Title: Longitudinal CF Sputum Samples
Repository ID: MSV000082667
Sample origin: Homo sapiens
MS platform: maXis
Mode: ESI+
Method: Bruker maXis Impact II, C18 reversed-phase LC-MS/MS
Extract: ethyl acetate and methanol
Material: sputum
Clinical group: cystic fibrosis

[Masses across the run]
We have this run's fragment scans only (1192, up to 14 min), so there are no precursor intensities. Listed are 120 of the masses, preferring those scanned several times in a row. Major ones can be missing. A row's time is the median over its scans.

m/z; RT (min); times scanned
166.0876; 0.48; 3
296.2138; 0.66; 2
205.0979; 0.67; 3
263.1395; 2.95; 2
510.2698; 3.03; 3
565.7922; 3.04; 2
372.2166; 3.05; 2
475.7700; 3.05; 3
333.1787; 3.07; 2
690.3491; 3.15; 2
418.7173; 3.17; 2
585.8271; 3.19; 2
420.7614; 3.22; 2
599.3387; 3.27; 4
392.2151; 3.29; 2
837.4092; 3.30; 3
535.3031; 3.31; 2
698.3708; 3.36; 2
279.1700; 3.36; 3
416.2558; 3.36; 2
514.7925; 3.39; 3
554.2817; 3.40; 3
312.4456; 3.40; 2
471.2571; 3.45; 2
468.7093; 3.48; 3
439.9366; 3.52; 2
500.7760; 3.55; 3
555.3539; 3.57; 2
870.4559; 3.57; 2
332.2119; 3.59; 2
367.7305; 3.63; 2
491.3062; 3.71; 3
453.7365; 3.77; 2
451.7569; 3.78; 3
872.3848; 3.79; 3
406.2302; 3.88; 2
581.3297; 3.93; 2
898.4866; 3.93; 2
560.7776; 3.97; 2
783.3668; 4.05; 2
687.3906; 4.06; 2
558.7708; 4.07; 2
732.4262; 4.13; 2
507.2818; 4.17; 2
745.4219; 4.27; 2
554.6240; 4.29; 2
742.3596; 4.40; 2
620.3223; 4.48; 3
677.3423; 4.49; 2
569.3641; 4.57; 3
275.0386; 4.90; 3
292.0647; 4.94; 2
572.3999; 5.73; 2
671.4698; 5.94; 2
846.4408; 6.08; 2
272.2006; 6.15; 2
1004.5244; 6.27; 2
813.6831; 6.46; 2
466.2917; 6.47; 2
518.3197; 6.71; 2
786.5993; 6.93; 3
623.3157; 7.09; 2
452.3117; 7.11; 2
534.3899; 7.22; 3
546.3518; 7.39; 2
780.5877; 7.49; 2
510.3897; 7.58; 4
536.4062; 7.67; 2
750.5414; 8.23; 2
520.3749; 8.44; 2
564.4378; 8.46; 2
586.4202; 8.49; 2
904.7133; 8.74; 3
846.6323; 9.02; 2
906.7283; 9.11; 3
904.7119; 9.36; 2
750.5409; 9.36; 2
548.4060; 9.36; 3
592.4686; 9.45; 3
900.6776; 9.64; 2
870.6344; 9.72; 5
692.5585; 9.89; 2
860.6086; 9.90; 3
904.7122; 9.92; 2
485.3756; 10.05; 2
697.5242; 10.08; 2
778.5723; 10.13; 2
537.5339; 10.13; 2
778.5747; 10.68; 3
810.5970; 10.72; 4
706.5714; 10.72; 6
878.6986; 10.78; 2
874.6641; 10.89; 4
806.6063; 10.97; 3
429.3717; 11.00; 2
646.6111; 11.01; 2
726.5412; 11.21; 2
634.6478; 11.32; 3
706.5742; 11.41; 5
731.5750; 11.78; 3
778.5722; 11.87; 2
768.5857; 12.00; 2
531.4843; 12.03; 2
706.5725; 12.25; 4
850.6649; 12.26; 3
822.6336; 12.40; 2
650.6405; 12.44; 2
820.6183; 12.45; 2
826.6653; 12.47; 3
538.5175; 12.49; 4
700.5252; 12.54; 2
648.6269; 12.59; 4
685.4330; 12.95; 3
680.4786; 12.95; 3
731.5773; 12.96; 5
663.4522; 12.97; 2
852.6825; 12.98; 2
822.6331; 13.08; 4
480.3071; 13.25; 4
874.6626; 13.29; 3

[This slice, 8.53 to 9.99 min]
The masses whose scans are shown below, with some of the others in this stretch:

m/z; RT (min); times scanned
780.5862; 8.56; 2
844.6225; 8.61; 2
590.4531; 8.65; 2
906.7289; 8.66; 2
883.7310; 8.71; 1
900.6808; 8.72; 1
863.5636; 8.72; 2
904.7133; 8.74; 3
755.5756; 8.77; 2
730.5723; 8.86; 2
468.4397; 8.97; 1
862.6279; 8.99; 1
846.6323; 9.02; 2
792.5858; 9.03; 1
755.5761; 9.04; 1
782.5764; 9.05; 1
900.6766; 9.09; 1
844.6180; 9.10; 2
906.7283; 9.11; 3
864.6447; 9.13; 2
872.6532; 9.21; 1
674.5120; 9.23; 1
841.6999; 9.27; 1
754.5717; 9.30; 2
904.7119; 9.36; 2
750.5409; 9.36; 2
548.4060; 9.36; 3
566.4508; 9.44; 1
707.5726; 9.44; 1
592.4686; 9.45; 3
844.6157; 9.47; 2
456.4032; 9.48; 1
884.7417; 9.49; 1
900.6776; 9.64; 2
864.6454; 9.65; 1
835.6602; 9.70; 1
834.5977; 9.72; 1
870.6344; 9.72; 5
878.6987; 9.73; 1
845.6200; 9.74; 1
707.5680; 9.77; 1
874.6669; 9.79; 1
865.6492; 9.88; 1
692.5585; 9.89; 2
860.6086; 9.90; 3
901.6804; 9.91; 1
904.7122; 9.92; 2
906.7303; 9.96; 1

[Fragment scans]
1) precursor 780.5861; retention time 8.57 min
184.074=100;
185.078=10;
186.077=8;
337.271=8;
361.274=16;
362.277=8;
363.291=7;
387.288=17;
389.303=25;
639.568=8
Best ion formula, uncertain: C45H83NO7P+.

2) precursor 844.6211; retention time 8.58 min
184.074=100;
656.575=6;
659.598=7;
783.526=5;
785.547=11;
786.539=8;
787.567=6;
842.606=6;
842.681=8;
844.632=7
Best ion formula, uncertain: C50H87NO7P+. (p = 0.58).
Peaks:
184.074 = C5H15NO4P+
785.547 = C47H78O7P+
786.539 = C46H77NO7P+

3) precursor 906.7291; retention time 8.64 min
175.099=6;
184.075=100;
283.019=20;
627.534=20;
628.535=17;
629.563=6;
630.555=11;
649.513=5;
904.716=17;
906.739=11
Probably PC O-46:5, C54H100NO7P, as [M+H]+. (p = 0.75).
Peaks:
184.075 = C12H10NO+
627.534 = C41H71O4+
629.563 = C38H78O4P+
630.555 = C37H77NO4P+
649.513 = C36H74O7P+
906.739 = C54H101NO7P+ (precursor)

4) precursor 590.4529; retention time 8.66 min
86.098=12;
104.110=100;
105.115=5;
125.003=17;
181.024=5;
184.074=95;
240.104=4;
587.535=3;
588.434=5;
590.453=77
Best ion formula, uncertain: C32H65NO6P+. A better scan would help confirm this.

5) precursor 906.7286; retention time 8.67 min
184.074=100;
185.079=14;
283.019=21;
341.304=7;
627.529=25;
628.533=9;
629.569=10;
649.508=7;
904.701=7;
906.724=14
Probably PC O-46:5, C54H100NO7P, as [M+H]+. (p = 0.75).
Peaks:
184.074 = C5H15NO4P+
341.304 = C21H41O3+
906.724 = C54H101NO7P+ (precursor)

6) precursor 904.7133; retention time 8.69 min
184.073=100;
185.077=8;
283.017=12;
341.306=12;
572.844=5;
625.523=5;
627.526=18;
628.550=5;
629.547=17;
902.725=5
Tentatively the lipid PC O-46:6 (C54H98NO7P, [M+H]+). (p = 0.63).
Peaks:
184.073 = C5H15NO4P+
341.306 = C21H41O3+
629.547 = C41H73O4+

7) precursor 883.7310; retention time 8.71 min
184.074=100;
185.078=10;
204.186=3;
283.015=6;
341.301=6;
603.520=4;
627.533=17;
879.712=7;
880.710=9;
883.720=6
Tentatively the lipid PC O-44:3 (C52H100NO7P, [M+H]+). What was isolated is the M+1 isotope of that ion. (p = 0.67)

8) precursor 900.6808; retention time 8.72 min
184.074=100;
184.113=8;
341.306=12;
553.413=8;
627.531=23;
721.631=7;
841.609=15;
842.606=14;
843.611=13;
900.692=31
Tentatively the lipid PC O-46:8 (C54H94NO7P, [M+H]+). (p = 0.58).
Peaks:
341.306 = C21H41O3+
627.531 = C41H71O4+
841.609 = C51H86O7P+
842.606 = C50H85NO7P+
843.611 = C50H86NO7P+•
900.692 = C54H95NO7P+ (precursor)

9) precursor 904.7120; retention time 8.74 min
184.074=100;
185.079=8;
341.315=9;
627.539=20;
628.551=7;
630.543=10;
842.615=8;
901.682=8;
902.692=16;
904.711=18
Probably PC O-46:6, C54H98NO7P, as [M+H]+. (p = 0.75).
Peaks:
184.074 = C5H15NO4P+
630.543 = C40H72NO4+
904.711 = C54H99NO7P+ (precursor)

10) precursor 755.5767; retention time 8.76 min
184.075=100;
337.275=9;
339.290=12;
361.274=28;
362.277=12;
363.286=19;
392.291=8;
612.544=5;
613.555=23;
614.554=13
The ion is C43H81NO7P+. (p = 0.91) Likely class: Glycerophospholipids. What was isolated is the M+1 isotope of that ion.

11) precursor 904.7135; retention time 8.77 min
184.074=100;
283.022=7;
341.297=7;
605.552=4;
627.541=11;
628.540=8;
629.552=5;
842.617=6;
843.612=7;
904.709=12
Probably PC O-46:6, C54H98NO7P, as [M+H]+. (p = 0.75).
Peaks:
628.540 = C37H75NO4P+
904.709 = C54H99NO7P+ (precursor)

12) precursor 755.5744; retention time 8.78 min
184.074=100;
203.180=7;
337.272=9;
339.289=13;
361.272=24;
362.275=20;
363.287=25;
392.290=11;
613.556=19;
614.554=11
The ion is C43H81NO7P+. (p = 0.95) Likely class: Glycerophospholipids. What was isolated is the M+1 isotope of that ion.

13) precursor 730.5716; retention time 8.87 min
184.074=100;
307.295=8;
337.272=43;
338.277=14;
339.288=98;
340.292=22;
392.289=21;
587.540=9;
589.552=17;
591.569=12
The ion is C41H81NO7P+. (p = 1.00). Likely class: Glycerophospholipids.
Peaks:
337.272 = C21H37O3+
339.288 = C21H39O3+
587.540 = C39H71O3+
589.552 = C39H73O3+
591.569 = C39H75O3+

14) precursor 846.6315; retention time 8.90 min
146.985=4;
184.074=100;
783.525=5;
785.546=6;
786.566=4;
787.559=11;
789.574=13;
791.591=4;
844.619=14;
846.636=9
Best ion formula, uncertain: C50H89NO7P+. A better scan would help confirm this.

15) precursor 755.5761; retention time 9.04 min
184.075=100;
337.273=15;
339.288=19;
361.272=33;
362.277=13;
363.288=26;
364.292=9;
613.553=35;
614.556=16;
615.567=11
The ion is C43H81NO7P+. (p = 0.92) Likely class: Glycerophospholipids. What was isolated is the M+1 isotope of that ion.

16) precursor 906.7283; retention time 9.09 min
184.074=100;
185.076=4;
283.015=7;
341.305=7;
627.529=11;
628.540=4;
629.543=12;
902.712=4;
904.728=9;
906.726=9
The ion is C54H101NO7P+. A better scan would help confirm this.

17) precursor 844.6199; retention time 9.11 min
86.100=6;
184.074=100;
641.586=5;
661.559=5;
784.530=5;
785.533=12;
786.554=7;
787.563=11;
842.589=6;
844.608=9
Best ion formula, uncertain: C48H88NNaO7P+. (p = 0.52)

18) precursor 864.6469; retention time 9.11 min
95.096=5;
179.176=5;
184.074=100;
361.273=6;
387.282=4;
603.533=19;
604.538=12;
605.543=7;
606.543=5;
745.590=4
Likely formula C50H90NO8P ([M+H]+, ion C50H91NO8P+). (p = 0.86). Likely class: Glycerophospholipids.
Peaks:
361.273 = C23H37O3+
603.533 = C39H71O4+
604.538 = C39H72O4+•
606.543 = C38H72NO4+

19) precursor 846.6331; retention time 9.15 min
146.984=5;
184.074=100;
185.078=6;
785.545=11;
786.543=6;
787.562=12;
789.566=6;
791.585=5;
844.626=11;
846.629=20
Tentatively the lipid PC O-42:7 (C50H88NO7P, [M+H]+). A better scan would help confirm this. (p = 0.69).
Peaks:
146.984 = C4H4O4P+
184.074 = C5H15NO4P+
787.562 = C47H80O7P+

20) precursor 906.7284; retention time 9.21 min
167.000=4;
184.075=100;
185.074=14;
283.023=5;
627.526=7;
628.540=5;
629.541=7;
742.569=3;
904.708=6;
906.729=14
Likely formula C54H100NO7P ([M+H]+, ion C54H101NO7P+). (p = 0.87). Likely class: Glycerophospholipids. A better scan would help confirm this.
Peaks:
628.540 = C37H75NO4P+
906.729 = C54H101NO7P+ (precursor)

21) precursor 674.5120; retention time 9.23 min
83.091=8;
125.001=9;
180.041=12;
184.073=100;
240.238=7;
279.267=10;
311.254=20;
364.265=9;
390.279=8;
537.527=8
Best ion formula, uncertain: C37H73NO7P+. (p = 0.51). Likely class: Glycerophospholipids.
Peaks:
180.041 = C5H11NO4P+
184.073 = C5H15NO4P+
279.267 = C19H35O+

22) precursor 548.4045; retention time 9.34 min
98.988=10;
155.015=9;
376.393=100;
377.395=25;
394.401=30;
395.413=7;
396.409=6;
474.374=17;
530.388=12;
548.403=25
Best ion formula, uncertain: C29H59NO6P+. A better scan would help confirm this. (p = 0.79).
Peaks:
376.393 = C26H50N+
548.403 = C29H59NO6P+ (precursor)

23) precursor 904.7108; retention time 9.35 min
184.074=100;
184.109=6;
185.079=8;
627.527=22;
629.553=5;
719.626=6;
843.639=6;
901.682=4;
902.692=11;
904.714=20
Likely formula C54H98NO7P ([M+H]+, ion C54H99NO7P+). (p = 0.85). Likely class: Glycerophospholipids.
Peaks:
184.074 = C5H15NO4P+
184.109 = C6H19NO3P+
719.626 = C42H88O6P+
904.714 = C54H99NO7P+ (precursor)

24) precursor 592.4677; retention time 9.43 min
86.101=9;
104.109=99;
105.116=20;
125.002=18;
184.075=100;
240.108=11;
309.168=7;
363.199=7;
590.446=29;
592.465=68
The ion is C32H67NO6P+. A better scan would help confirm this.

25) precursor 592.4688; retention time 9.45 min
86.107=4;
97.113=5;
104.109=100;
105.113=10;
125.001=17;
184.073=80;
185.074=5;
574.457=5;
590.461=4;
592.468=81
The ion is C32H67NO6P+. A better scan would help confirm this.

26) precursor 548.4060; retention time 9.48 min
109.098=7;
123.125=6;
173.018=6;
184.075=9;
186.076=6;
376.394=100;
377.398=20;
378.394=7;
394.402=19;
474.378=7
Probably LPE O-24:2, C29H58NO6P, as [M+H]+. (p = 0.76).
Peaks:
184.075 = C12H10NO+
376.394 = C26H50N+
394.402 = C26H52NO+

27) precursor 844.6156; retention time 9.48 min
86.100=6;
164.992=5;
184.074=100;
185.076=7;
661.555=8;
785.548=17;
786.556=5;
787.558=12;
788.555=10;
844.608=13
Best ion formula, uncertain: C48H88NNaO7P+. (p = 0.52).
Peaks:
164.992 = C2H7NaO5P+
787.558 = C45H81NaO7P+
788.555 = C44H80NNaO7P+
844.608 = C48H88NNaO7P+ (precursor)

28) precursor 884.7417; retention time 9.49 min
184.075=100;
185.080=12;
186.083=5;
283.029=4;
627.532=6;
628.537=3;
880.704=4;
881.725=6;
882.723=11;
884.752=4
Likely formula C52H102NO7P ([M+H]+, ion C52H103NO7P+). (p = 0.89). Likely class: Glycerophospholipids.
Peaks:
184.075 = C12H10NO+
884.752 = C52H103NO7P+ (precursor)

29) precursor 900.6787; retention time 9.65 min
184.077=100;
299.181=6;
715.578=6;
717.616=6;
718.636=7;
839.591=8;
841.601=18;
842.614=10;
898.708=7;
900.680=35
Best ion formula, uncertain: C54H95NO7P+. A better scan would help confirm this.

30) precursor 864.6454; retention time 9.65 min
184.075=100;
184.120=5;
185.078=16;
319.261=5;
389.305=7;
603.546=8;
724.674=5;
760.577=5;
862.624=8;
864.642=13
Lipid PC 42:5 (C50H90NO8P, [M+H]+); chains and positions are not fixed. (p = 0.93).
Peaks:
184.075 = C12H10NO+
319.261 = C21H35O2+
389.305 = C25H41O3+
760.577 = C49H79NO3P+
864.642 = C50H91NO8P+ (precursor)

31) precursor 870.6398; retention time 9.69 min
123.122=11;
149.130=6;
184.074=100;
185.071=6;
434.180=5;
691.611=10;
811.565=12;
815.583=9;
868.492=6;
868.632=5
Best ion formula, uncertain: C52H89NO7P+. A better scan would help confirm this.

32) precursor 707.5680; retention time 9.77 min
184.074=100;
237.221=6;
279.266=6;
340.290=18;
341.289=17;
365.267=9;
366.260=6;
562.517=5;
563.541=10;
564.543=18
Probably SM 33:0;O3, C38H79N2O7P, as [M+H]+. (p = 0.75).
Peaks:
237.221 = C16H29O+
365.267 = C22H37O4+
562.517 = C36H68NO3+

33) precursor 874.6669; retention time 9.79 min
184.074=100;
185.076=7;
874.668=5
Lipid: PC O-44:7 (C52H92NO7P, [M+H]+).

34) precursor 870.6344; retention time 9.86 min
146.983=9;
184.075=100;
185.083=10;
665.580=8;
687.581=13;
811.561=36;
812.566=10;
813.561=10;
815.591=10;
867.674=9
Best ion formula, uncertain: C52H89NO7P+. (p = 0.51).
Peaks:
146.983 = C4H4O4P+
811.561 = C49H80O7P+
815.591 = C49H84O7P+

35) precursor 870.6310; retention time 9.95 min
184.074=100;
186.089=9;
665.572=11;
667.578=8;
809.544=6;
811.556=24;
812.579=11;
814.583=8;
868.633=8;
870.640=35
Best ion formula, uncertain: C52H89NO7P+. A better scan would help confirm this.

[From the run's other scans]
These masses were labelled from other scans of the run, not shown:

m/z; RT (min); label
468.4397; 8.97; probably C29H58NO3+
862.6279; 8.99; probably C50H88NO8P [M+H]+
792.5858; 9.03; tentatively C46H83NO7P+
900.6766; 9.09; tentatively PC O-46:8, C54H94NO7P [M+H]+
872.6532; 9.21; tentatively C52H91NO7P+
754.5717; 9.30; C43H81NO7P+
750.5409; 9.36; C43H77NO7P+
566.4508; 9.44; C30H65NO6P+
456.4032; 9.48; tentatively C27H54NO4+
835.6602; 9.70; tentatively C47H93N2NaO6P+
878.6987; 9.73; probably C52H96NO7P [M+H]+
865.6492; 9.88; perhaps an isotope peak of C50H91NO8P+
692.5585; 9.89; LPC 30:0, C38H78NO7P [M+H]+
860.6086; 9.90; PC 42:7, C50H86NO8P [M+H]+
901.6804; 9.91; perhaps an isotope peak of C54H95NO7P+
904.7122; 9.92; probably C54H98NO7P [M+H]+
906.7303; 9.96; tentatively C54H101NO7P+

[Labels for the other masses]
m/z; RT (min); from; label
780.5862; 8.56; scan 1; tentatively C45H83NO7P+
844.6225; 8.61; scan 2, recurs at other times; tentatively C50H87NO7P+ (perhaps background, or a peak's tail)
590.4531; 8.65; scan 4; tentatively C32H65NO6P+
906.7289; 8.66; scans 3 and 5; likely PC O-46:5, C54H100NO7P [M+H]+
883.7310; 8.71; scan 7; perhaps an isotope peak of C52H101NO7P+
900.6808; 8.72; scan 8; tentatively PC O-46:8, C54H94NO7P [M+H]+
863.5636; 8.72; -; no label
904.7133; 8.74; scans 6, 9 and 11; likely PC O-46:6, C54H98NO7P [M+H]+
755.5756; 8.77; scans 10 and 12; perhaps an isotope peak of C43H81NO7P+
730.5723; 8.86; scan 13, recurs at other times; C41H81NO7P+ (perhaps background, or a peak's tail)
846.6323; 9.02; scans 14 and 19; tentatively PC O-42:7, C50H88NO7P [M+H]+
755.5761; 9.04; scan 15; perhaps an isotope peak of C43H81NO7P+
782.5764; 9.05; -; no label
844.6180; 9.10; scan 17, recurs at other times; tentatively C48H88NNaO7P+ (perhaps background, or a peak's tail)
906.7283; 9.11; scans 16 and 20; probably C54H100NO7P [M+H]+
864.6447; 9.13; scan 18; probably C50H90NO8P [M+H]+
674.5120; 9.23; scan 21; tentatively C37H73NO7P+
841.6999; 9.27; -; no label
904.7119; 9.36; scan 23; probably C54H98NO7P [M+H]+
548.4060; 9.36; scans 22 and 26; likely LPE O-24:2, C29H58NO6P [M+H]+
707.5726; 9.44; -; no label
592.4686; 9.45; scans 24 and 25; probably C32H67NO6P+
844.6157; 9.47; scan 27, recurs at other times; tentatively C48H88NNaO7P+ (perhaps background, or a peak's tail)
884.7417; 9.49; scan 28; probably C52H102NO7P [M+H]+
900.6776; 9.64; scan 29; tentatively C54H95NO7P+
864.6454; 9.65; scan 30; PC 42:5, C50H90NO8P [M+H]+
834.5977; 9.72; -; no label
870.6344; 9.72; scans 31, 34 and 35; tentatively C52H89NO7P+
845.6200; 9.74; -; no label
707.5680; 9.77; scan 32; likely SM 33:0;O3, C38H79N2O7P [M+H]+
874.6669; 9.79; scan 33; PC O-44:7, C52H92NO7P [M+H]+